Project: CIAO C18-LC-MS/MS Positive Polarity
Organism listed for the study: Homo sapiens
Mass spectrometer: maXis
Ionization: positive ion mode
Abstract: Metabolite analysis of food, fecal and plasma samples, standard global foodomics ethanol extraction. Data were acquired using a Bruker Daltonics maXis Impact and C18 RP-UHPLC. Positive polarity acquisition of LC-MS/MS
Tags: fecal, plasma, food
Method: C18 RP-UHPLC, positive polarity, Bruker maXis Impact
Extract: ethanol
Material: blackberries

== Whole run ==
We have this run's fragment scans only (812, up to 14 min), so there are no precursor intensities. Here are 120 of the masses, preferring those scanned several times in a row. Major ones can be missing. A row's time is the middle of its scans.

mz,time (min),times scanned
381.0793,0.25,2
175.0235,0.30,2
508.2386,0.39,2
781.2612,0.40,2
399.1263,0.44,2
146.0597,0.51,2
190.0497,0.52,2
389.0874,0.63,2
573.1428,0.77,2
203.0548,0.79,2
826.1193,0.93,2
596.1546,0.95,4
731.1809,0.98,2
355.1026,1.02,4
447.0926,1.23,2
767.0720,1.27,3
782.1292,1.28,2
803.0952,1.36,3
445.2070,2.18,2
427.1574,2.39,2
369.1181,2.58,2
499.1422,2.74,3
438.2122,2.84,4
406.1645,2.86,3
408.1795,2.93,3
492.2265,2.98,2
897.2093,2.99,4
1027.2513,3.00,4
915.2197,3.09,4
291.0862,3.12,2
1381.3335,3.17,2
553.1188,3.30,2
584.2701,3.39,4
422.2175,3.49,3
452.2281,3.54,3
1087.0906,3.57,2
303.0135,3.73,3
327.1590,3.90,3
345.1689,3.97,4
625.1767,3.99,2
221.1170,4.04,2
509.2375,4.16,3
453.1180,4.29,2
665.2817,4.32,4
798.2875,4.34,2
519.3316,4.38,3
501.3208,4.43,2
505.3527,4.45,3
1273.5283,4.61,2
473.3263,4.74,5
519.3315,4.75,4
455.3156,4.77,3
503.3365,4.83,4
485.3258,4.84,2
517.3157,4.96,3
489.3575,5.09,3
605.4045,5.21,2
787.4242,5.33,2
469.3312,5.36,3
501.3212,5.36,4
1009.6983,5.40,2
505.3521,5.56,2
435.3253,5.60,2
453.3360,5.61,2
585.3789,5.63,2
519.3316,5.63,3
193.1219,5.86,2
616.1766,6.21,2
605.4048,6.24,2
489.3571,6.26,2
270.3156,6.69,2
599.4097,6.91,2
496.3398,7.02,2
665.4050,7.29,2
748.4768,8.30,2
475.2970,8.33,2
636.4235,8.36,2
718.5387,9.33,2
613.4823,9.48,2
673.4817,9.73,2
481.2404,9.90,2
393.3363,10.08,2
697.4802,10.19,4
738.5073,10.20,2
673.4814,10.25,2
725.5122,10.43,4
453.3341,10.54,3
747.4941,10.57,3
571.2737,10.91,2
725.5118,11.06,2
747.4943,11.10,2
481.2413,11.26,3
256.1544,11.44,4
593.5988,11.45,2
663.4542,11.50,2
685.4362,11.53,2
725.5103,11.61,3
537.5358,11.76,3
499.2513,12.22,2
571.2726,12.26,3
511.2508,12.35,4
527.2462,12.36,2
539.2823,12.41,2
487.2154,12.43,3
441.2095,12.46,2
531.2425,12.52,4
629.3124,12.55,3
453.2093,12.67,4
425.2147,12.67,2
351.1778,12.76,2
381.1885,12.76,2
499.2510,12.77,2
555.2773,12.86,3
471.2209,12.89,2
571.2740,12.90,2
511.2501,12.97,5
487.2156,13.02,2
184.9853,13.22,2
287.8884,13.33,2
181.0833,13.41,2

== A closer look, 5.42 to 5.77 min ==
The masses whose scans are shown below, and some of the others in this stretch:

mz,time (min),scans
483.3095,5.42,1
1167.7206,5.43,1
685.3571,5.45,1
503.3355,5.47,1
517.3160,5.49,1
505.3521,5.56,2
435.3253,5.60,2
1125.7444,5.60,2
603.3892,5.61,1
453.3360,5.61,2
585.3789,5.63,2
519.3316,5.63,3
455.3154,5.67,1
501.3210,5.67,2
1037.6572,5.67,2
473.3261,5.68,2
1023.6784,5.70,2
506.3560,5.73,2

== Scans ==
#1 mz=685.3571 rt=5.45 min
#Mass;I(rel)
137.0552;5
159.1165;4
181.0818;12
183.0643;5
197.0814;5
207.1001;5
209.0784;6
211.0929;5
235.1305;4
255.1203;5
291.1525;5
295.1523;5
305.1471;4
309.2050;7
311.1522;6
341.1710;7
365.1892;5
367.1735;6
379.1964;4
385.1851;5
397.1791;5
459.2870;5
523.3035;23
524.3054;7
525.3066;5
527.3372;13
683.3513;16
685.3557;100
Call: Losses from the precursor: C6H10O5 to 523.3035. Low-mass fragments fit 159.1165 C12H15+.

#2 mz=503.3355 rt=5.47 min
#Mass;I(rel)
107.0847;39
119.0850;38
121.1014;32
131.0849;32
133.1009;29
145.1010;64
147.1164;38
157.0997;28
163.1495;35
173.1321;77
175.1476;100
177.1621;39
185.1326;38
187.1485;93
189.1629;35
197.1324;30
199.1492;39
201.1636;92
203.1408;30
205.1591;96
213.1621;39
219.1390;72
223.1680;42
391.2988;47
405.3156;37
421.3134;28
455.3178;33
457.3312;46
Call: Composition C30H47O6+; not identified further. Confidence 1.00.
Structure candidates for C30H46O6 [M+H]+, most likely first:
- Medicagenic acid, CC1(C)CCC2(C(=O)O)CCC3(C)C(=CCC4C5(C)CC(O)C(O)C(C)(C(=O)O)C5CCC43C)C2C1 (0.20)
- ilexgeninA, CC1CCC2(C(=O)O)CCC3(C)C(=CCC4C5(C)CCC(O)C(C)(C(=O)O)C5CCC43C)C2C1(C)O (0.04)
- none of these (0.76)
Fragment ions:
- 457.3312 C29H45O4+
- 405.3156 C29H41O+
- 391.2988 C28H39O+
- 223.1680 C14H23O2+
- 205.1591 C14H21O+
- 201.1636 C15H21+
- 197.1324 C15H17+
- 189.1629 C14H21+
- 187.1485 C14H19+
- 185.1326 C14H17+
- 175.1476 C13H19+
- 173.1321 C13H17+
- 147.1164 C11H15+
- 145.1010 C11H13+
- 133.1009 C10H13+
- 131.0849 C10H11+
- 121.1014 C9H13+
- 119.0850 C9H11+
- 107.0847 C8H11+

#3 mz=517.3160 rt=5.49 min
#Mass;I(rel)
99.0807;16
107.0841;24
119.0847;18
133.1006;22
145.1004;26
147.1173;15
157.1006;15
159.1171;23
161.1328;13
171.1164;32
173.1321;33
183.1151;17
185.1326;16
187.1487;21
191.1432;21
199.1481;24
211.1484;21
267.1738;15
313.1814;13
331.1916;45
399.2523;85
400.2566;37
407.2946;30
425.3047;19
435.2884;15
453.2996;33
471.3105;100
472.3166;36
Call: C30H45O7+; most likely C30H44O7 as [M+H]+. No structure assigned. Confidence 0.90.
Fragment ions:
- 471.3105 C29H43O5+
- 453.2996 C29H41O4+
- 435.2884 C29H39O3+
- 425.3047 C28H41O3+
- 407.2946 C28H39O2+
- 399.2523 C25H35O4+
- 267.1738 C19H23O+
- 211.1484 C16H19+
- 199.1481 C15H19+
- 191.1432 C13H19O+
- 185.1326 C14H17+
- 173.1321 C13H17+
- 171.1164 C13H15+
- 161.1328 C12H17+
- 159.1171 C12H15+
- 157.1006 C12H13+
- 147.1173 C11H15+
- 145.1004 C11H13+
- 133.1006 C10H13+
- 119.0847 C9H11+
- 99.0807 C6H11O+

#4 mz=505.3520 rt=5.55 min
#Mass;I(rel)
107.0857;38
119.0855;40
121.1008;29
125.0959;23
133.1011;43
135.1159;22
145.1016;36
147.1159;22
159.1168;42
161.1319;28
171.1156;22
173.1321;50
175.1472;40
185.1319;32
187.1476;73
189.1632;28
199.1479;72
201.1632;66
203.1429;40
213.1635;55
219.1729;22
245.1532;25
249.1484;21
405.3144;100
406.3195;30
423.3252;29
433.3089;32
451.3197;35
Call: Composition C30H49O6+; not identified further. Confidence 1.00.
Fragment ions:
- 451.3197 C30H43O3+
- 433.3089 C30H41O2+
- 423.3252 C29H43O2+
- 405.3144 C29H41O+
- 249.1484 C15H21O3+
- 245.1532 C16H21O2+
- 213.1635 C16H21+
- 203.1429 C14H19O+
- 201.1632 C15H21+
- 199.1479 C15H19+
- 189.1632 C14H21+
- 187.1476 C14H19+
- 185.1319 C14H17+
- 175.1472 C13H19+
- 173.1321 C13H17+
- 171.1156 C13H15+
- 161.1319 C12H17+
- 159.1168 C12H15+
- 147.1159 C11H15+
- 145.1016 C11H13+
- 135.1159 C10H15+
- 133.1011 C10H13+
- 125.0959 C8H13O+
- 121.1008 C9H13+
- 119.0855 C9H11+
- 107.0857 C8H11+

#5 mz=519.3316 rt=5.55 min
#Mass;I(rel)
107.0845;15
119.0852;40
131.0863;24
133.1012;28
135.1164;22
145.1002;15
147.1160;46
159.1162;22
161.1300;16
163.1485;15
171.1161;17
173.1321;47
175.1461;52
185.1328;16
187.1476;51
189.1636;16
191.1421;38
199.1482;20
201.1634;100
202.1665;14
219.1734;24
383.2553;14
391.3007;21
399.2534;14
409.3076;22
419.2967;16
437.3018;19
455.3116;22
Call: [M+H]+ of C30H46O7; probably CC1(C)CCC2(C(=O)O)CCC3(C)C(=CCC4C5(C)CC(O)C(O)C(C)(C(=O)O)C5CCC43C)C2C1O or a near isomer. Confidence 0.70. Class: Prenol lipids.
Fragment ions:
- 409.3076 C28H41O2+
- 399.2534 C25H35O4+
- 219.1734 C15H23O+
- 201.1634 C15H21+
- 199.1482 C15H19+
- 191.1421 C13H19O+
- 189.1636 C14H21+
- 187.1476 C14H19+
- 185.1328 C14H17+
- 173.1321 C13H17+
- 171.1161 C13H15+
- 163.1485 C12H19+
- 159.1162 C12H15+
- 147.1160 C11H15+
- 145.1002 C11H13+
- 135.1164 C10H15+
- 133.1012 C10H13+
- 119.0852 C9H11+
- 107.0845 C8H11+

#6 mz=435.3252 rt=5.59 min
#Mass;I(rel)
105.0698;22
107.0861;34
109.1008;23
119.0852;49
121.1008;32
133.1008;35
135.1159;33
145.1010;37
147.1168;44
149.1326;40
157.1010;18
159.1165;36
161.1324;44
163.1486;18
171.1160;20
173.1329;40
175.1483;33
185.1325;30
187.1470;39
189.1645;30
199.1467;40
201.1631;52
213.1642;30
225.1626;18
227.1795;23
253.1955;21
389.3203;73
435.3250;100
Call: Composition C30H43O2+; not identified further. Confidence 1.00. Class: Prenol lipids.
Fragment ions:
- 435.3250 precursor
- 389.3203 C29H41+
- 253.1955 C19H25+
- 227.1795 C17H23+
- 225.1626 C17H21+
- 213.1642 C16H21+
- 201.1631 C15H21+
- 199.1467 C15H19+
- 187.1470 C14H19+
- 185.1325 C14H17+
- 175.1483 C13H19+
- 173.1329 C13H17+
- 171.1160 C13H15+
- 163.1486 C12H19+
- 161.1324 C12H17+
- 159.1165 C12H15+
- 157.1010 C12H13+
- 149.1326 C11H17+
- 147.1168 C11H15+
- 145.1010 C11H13+
- 135.1159 C10H15+
- 133.1008 C10H13+
- 121.1008 C9H13+
- 119.0852 C9H11+
- 109.1008 C8H13+
- 107.0861 C8H11+
- 105.0698 C8H9+

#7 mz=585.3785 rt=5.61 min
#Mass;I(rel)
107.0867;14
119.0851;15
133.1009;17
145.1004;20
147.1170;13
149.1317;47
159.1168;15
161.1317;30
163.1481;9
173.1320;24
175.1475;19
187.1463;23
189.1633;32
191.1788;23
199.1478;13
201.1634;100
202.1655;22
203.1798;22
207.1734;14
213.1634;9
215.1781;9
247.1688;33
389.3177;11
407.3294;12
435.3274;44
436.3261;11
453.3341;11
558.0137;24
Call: Composition C35H53O7+; not identified further. Confidence 0.94.
Fragment ions:
- 453.3341 C30H45O3+
- 407.3294 C29H43O+
- 247.1688 C16H23O2+
- 215.1781 C16H23+
- 213.1634 C16H21+
- 207.1734 C14H23O+
- 203.1798 C15H23+
- 201.1634 C15H21+
- 199.1478 C15H19+
- 191.1788 C14H23+
- 189.1633 C14H21+
- 175.1475 C13H19+
- 173.1320 C13H17+
- 163.1481 C12H19+
- 161.1317 C12H17+
- 159.1168 C12H15+
- 149.1317 C11H17+
- 147.1170 C11H15+
- 145.1004 C11H13+
- 133.1009 C10H13+
- 119.0851 C9H11+

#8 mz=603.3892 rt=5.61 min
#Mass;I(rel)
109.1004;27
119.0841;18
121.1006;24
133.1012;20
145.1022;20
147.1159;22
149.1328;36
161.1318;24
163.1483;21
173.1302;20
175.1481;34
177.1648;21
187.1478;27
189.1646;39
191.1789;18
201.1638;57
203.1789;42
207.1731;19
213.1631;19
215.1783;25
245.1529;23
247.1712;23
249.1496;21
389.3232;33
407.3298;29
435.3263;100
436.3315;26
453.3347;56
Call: C35H55O8+; most likely C35H54O8 as [M+H]+. No structure assigned. Confidence 0.82.
Fragment ions:
- 453.3347 C30H45O3+
- 435.3263 C30H43O2+
- 407.3298 C29H43O+
- 245.1529 C16H21O2+
- 215.1783 C16H23+
- 213.1631 C16H21+
- 207.1731 C14H23O+
- 203.1789 C15H23+
- 201.1638 C15H21+
- 191.1789 C14H23+
- 187.1478 C14H19+
- 175.1481 C13H19+
- 163.1483 C12H19+
- 161.1318 C12H17+
- 149.1328 C11H17+
- 147.1159 C11H15+
- 133.1012 C10H13+
- 121.1006 C9H13+
- 109.1004 C8H13+

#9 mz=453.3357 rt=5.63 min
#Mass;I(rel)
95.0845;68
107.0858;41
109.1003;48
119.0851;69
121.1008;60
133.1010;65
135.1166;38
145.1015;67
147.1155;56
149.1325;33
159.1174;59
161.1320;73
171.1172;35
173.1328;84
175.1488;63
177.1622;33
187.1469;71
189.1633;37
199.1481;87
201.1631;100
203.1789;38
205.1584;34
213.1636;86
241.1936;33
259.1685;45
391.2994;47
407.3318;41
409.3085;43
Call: Composition C30H45O3+; not identified further. Confidence 0.99.
Fragment ions:
- 409.3085 C28H41O2+
- 391.2994 C28H39O+
- 259.1685 C17H23O2+
- 241.1936 C18H25+
- 213.1636 C16H21+
- 205.1584 C14H21O+
- 203.1789 C15H23+
- 201.1631 C15H21+
- 199.1481 C15H19+
- 189.1633 C14H21+
- 187.1469 C14H19+
- 173.1328 C13H17+
- 171.1172 C13H15+
- 161.1320 C12H17+
- 159.1174 C12H15+
- 149.1325 C11H17+
- 145.1015 C11H13+
- 135.1166 C10H15+
- 133.1010 C10H13+
- 121.1008 C9H13+
- 119.0851 C9H11+
- 109.1003 C8H13+
- 107.0858 C8H11+
- 95.0845 C7H11+

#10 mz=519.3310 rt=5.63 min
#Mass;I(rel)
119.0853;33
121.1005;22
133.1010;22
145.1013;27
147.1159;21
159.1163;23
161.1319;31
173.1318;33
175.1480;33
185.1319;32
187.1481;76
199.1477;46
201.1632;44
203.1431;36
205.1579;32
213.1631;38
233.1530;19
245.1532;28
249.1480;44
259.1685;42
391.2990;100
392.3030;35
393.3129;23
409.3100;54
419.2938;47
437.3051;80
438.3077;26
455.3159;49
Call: Tentatively CC1(C)CCC2(C(=O)O)CCC3(C)C(=CCC4C5(C)CC(O)C(O)C(C)(C(=O)O)C5CCC43C)C2C1O or a related isomer (C30H46O7, [M+H]+). Confidence 0.68.
Structure candidates for C30H46O7 [M+H]+, most likely first:
- CC1(C)CCC2(C(=O)O)CCC3(C)C(=CCC4C5(C)CC(O)C(O)C(C)(C(=O)O)C5CCC43C)C2C1O (0.06)
- Corosin, CC1CCC2(C(=O)O)CCC3(C)C(=CCC4C5(C)CC(O)C(O)C(C)(C(=O)O)C5CCC43C)C2C1(C)O (0.04)
- none of these (0.90)
Fragment ions:
- 455.3159 C29H43O4+
- 437.3051 C29H41O3+
- 419.2938 C29H39O2+
- 409.3100 C28H41O2+
- 393.3129 C28H41O+
- 391.2990 C28H39O+
- 259.1685 C17H23O2+
- 249.1480 C15H21O3+
- 245.1532 C16H21O2+
- 233.1530 C15H21O2+
- 213.1631 C16H21+
- 205.1579 C14H21O+
- 203.1431 C14H19O+
- 201.1632 C15H21+
- 199.1477 C15H19+
- 187.1481 C14H19+
- 185.1319 C14H17+
- 175.1480 C13H19+
- 173.1318 C13H17+
- 161.1319 C12H17+
- 159.1163 C12H15+
- 147.1159 C11H15+
- 145.1013 C11H13+
- 133.1010 C10H13+
- 121.1005 C9H13+
- 119.0853 C9H11+

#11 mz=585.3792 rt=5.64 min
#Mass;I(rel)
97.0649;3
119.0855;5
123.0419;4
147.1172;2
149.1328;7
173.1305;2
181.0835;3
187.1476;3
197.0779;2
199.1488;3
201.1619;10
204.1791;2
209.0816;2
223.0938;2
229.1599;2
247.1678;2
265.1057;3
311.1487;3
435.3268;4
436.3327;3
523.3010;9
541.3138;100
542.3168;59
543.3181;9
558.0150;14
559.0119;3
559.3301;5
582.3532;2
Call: Elutes with scan 8, and together they fit one molecule, C35H54O8, as [M+H]+ there and [M+H-H2O]+ here. That would make the ion C35H53O7+.
Fragment ions:
- 541.3138 C32H45O7+
- 149.1328 C11H17+
- 119.0855 C9H11+

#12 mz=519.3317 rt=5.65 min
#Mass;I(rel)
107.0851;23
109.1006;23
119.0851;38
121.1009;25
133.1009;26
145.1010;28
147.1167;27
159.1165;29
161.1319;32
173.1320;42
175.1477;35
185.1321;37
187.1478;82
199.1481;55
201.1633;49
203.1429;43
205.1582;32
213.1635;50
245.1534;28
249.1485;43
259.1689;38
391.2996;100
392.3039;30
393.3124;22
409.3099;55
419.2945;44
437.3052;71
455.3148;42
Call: Tentatively CC1(C)CCC2(C(=O)O)CCC3(C)C(=CCC4C5(C)CC(O)C(O)C(C)(C(=O)O)C5CCC43C)C2C1O or a related isomer (C30H46O7, [M+H]+). Confidence 0.68.
Structure candidates for C30H46O7 [M+H]+, most likely first:
- CC1(C)CCC2(C(=O)O)CCC3(C)C(=CCC4C5(C)CC(O)C(O)C(C)(C(=O)O)C5CCC43C)C2C1O (0.06)
- Corosin, CC1CCC2(C(=O)O)CCC3(C)C(=CCC4C5(C)CC(O)C(O)C(C)(C(=O)O)C5CCC43C)C2C1(C)O (0.04)
- none of these (0.90)
Fragment ions:
- 455.3148 C29H43O4+
- 437.3052 C29H41O3+
- 419.2945 C29H39O2+
- 409.3099 C28H41O2+
- 391.2996 C28H39O+
- 259.1689 C17H23O2+
- 249.1485 C15H21O3+
- 245.1534 C16H21O2+
- 213.1635 C16H21+
- 205.1582 C14H21O+
- 203.1429 C14H19O+
- 201.1633 C15H21+
- 199.1481 C15H19+
- 187.1478 C14H19+
- 185.1321 C14H17+
- 175.1477 C13H19+
- 173.1320 C13H17+
- 161.1319 C12H17+
- 159.1165 C12H15+
- 147.1167 C11H15+
- 145.1010 C11H13+
- 133.1009 C10H13+
- 121.1009 C9H13+
- 119.0851 C9H11+
- 109.1006 C8H13+
- 107.0851 C8H11+

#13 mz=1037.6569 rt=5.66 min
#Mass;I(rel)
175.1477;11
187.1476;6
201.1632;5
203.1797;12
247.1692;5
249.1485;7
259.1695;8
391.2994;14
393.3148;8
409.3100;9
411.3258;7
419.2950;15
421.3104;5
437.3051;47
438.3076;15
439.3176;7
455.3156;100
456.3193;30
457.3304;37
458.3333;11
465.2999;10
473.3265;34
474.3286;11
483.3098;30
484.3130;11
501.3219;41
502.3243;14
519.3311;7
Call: Composition C60H93O14+; not identified further. Confidence 0.97.
Fragment ions:
- 519.3311 C30H47O7+
- 501.3219 C30H45O6+
- 483.3098 C30H43O5+
- 473.3265 C29H45O5+
- 465.2999 C30H41O4+
- 457.3304 C29H45O4+
- 455.3156 C29H43O4+
- 437.3051 C29H41O3+
- 421.3104 C29H41O2+
- 419.2950 C29H39O2+
- 411.3258 C28H43O2+
- 409.3100 C28H41O2+
- 393.3148 C28H41O+
- 391.2994 C28H39O+
- 259.1695 C17H23O2+
- 249.1485 C15H21O3+
- 247.1692 C16H23O2+
- 203.1797 C15H23+
- 201.1632 C15H21+
- 187.1476 C14H19+
- 175.1477 C13H19+

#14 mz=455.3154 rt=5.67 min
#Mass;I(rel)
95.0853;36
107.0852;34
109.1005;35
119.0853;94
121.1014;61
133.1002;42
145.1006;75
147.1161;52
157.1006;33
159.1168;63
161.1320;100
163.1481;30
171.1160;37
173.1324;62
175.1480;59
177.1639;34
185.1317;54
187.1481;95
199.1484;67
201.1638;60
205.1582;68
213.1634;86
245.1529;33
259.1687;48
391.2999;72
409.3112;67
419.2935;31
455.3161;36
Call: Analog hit: a known compound | C=C(C)C1CCC2(C(=O)O)CCC3(C)C(CCC4C5(C)CCC(=O)C(C)(C)C5C(O)CC43C)C12 | [M+H]+ | delta -16.0313 | -CH4. So [M+H]+ of C29H42O4. The link is tentative.
Fragment ions:
- 455.3161 precursor
- 419.2935 C29H39O2+
- 391.2999 C28H39O+
- 213.1634 C16H21+
- 205.1582 C14H21O+
- 201.1638 C15H21+
- 199.1484 C15H19+
- 187.1481 C14H19+
- 185.1317 C14H17+
- 177.1639 C13H21+
- 175.1480 C13H19+
- 173.1324 C13H17+
- 171.1160 C13H15+
- 163.1481 C12H19+
- 161.1320 C12H17+
- 159.1168 C12H15+
- 157.1006 C12H13+
- 147.1161 C11H15+
- 145.1006 C11H13+
- 133.1002 C10H13+
- 121.1014 C9H13+
- 119.0853 C9H11+
- 109.1005 C8H13+
- 107.0852 C8H11+
- 95.0853 C7H11+

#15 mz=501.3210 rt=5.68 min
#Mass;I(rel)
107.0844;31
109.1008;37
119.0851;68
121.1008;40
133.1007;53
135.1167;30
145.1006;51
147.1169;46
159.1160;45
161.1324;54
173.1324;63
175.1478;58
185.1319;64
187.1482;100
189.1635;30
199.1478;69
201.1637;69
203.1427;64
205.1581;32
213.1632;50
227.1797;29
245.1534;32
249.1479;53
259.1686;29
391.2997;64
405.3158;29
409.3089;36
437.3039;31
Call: Composition C30H45O6+; not identified further. Confidence 1.00.
Fragment ions:
- 437.3039 C29H41O3+
- 409.3089 C28H41O2+
- 405.3158 C29H41O+
- 391.2997 C28H39O+
- 259.1686 C17H23O2+
- 249.1479 C15H21O3+
- 245.1534 C16H21O2+
- 227.1797 C17H23+
- 213.1632 C16H21+
- 205.1581 C14H21O+
- 203.1427 C14H19O+
- 201.1637 C15H21+
- 199.1478 C15H19+
- 189.1635 C14H21+
- 187.1482 C14H19+
- 185.1319 C14H17+
- 175.1478 C13H19+
- 173.1324 C13H17+
- 161.1324 C12H17+
- 159.1160 C12H15+
- 147.1169 C11H15+
- 145.1006 C11H13+
- 135.1167 C10H15+
- 133.1007 C10H13+
- 121.1008 C9H13+
- 119.0851 C9H11+
- 109.1008 C8H13+
- 107.0844 C8H11+

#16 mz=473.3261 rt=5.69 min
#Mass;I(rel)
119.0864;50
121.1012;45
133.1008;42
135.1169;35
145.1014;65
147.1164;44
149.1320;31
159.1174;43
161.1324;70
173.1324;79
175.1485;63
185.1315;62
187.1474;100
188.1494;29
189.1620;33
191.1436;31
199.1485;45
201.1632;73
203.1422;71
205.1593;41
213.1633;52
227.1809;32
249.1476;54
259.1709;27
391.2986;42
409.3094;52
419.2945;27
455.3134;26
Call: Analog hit: ilexgeninA | CC1CCC2(C(=O)O)CCC3(C)C(=CCC4C5(C)CCC(O)C(C)(C(=O)O)C5CCC43C)C2C1(C)O | [M+H]+ | delta -30.0106 | -CH2O. Likely C29H44O5, observed as [M+H]+. Treat the relationship as a lead only.
Fragment ions:
- 409.3094 C28H41O2+
- 391.2986 C28H39O+
- 213.1633 C16H21+
- 201.1632 C15H21+
- 199.1485 C15H19+
- 191.1436 C13H19O+
- 187.1474 C14H19+
- 185.1315 C14H17+
- 175.1485 C13H19+
- 173.1324 C13H17+
- 161.1324 C12H17+
- 159.1174 C12H15+
- 149.1320 C11H17+
- 147.1164 C11H15+
- 145.1014 C11H13+
- 135.1169 C10H15+
- 133.1008 C10H13+
- 121.1012 C9H13+

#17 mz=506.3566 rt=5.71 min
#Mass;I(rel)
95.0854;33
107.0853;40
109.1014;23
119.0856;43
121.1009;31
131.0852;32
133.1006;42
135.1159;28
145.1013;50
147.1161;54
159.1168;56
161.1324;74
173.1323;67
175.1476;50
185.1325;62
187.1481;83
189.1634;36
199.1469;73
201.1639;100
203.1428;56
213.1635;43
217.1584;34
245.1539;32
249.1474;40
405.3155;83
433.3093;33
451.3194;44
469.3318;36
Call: Low-mass fragments fit 173.1323 C13H17+, 161.1324 C12H17+, 159.1168 C12H15+, 147.1161 C11H15+, 145.1013 C11H13+, 135.1159 C10H15+, 133.1006 C10H13+, 131.0852 C10H11+, 121.1009 C9H13+, 119.0856 C9H11+, 109.1014 C8H13+, 107.0853 C8H11+, 95.0854 C7H11+.

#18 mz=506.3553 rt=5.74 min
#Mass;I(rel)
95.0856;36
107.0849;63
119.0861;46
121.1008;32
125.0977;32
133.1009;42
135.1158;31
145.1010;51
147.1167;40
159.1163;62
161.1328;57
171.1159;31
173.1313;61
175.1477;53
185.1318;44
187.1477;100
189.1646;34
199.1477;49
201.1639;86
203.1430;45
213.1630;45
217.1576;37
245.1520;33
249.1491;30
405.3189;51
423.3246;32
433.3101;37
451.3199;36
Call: Low-mass fragments fit 171.1159 C13H15+, 159.1163 C12H15+, 147.1167 C11H15+, 145.1010 C11H13+, 133.1009 C10H13+, 121.1008 C9H13+, 107.0849 C8H11+, 95.0856 C7H11+.

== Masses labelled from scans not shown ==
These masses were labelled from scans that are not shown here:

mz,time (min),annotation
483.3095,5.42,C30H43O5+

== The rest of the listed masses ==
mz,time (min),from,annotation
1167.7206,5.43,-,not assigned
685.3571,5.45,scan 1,not assigned
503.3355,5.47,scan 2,C30H47O6+
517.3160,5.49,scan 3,probably C30H44O7 [M+H]+
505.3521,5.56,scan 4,C30H49O6+
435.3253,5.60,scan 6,C30H43O2+
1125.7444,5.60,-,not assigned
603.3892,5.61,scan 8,probably C35H54O8 [M+H]+
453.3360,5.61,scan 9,C30H45O3+
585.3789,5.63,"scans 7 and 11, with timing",probably [M+H-H2O]+ of the molecule that gives 603.3892 (C35H54O8)
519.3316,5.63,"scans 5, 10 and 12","likely CC1(C)CCC2(C(=O)O)CCC3(C)C(=CCC4C5(C)CC(O)C(O)C(C)(C(=O)O)C5CCC43C)C2C1O or an isomer, C30H46O7 [M+H]+"
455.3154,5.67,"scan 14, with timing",probably [M+H-H2O]+ of the molecule that gives 473.3261 (C29H44O5)
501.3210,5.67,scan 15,C30H45O6+
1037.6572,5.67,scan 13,C60H93O14+
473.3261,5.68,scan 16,probably C29H44O5 [M+H]+
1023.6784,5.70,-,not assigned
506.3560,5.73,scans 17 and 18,not assigned

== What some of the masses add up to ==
- At 5.61 min, 2 masses probably come from one molecule, C35H54O8: 603.3892 [M+H]+ and 585.3789 [M+H-H2O]+.
- At 5.68 min, 2 masses probably come from one molecule, C29H44O5: 473.3261 [M+H]+ and 455.3154 [M+H-H2O]+.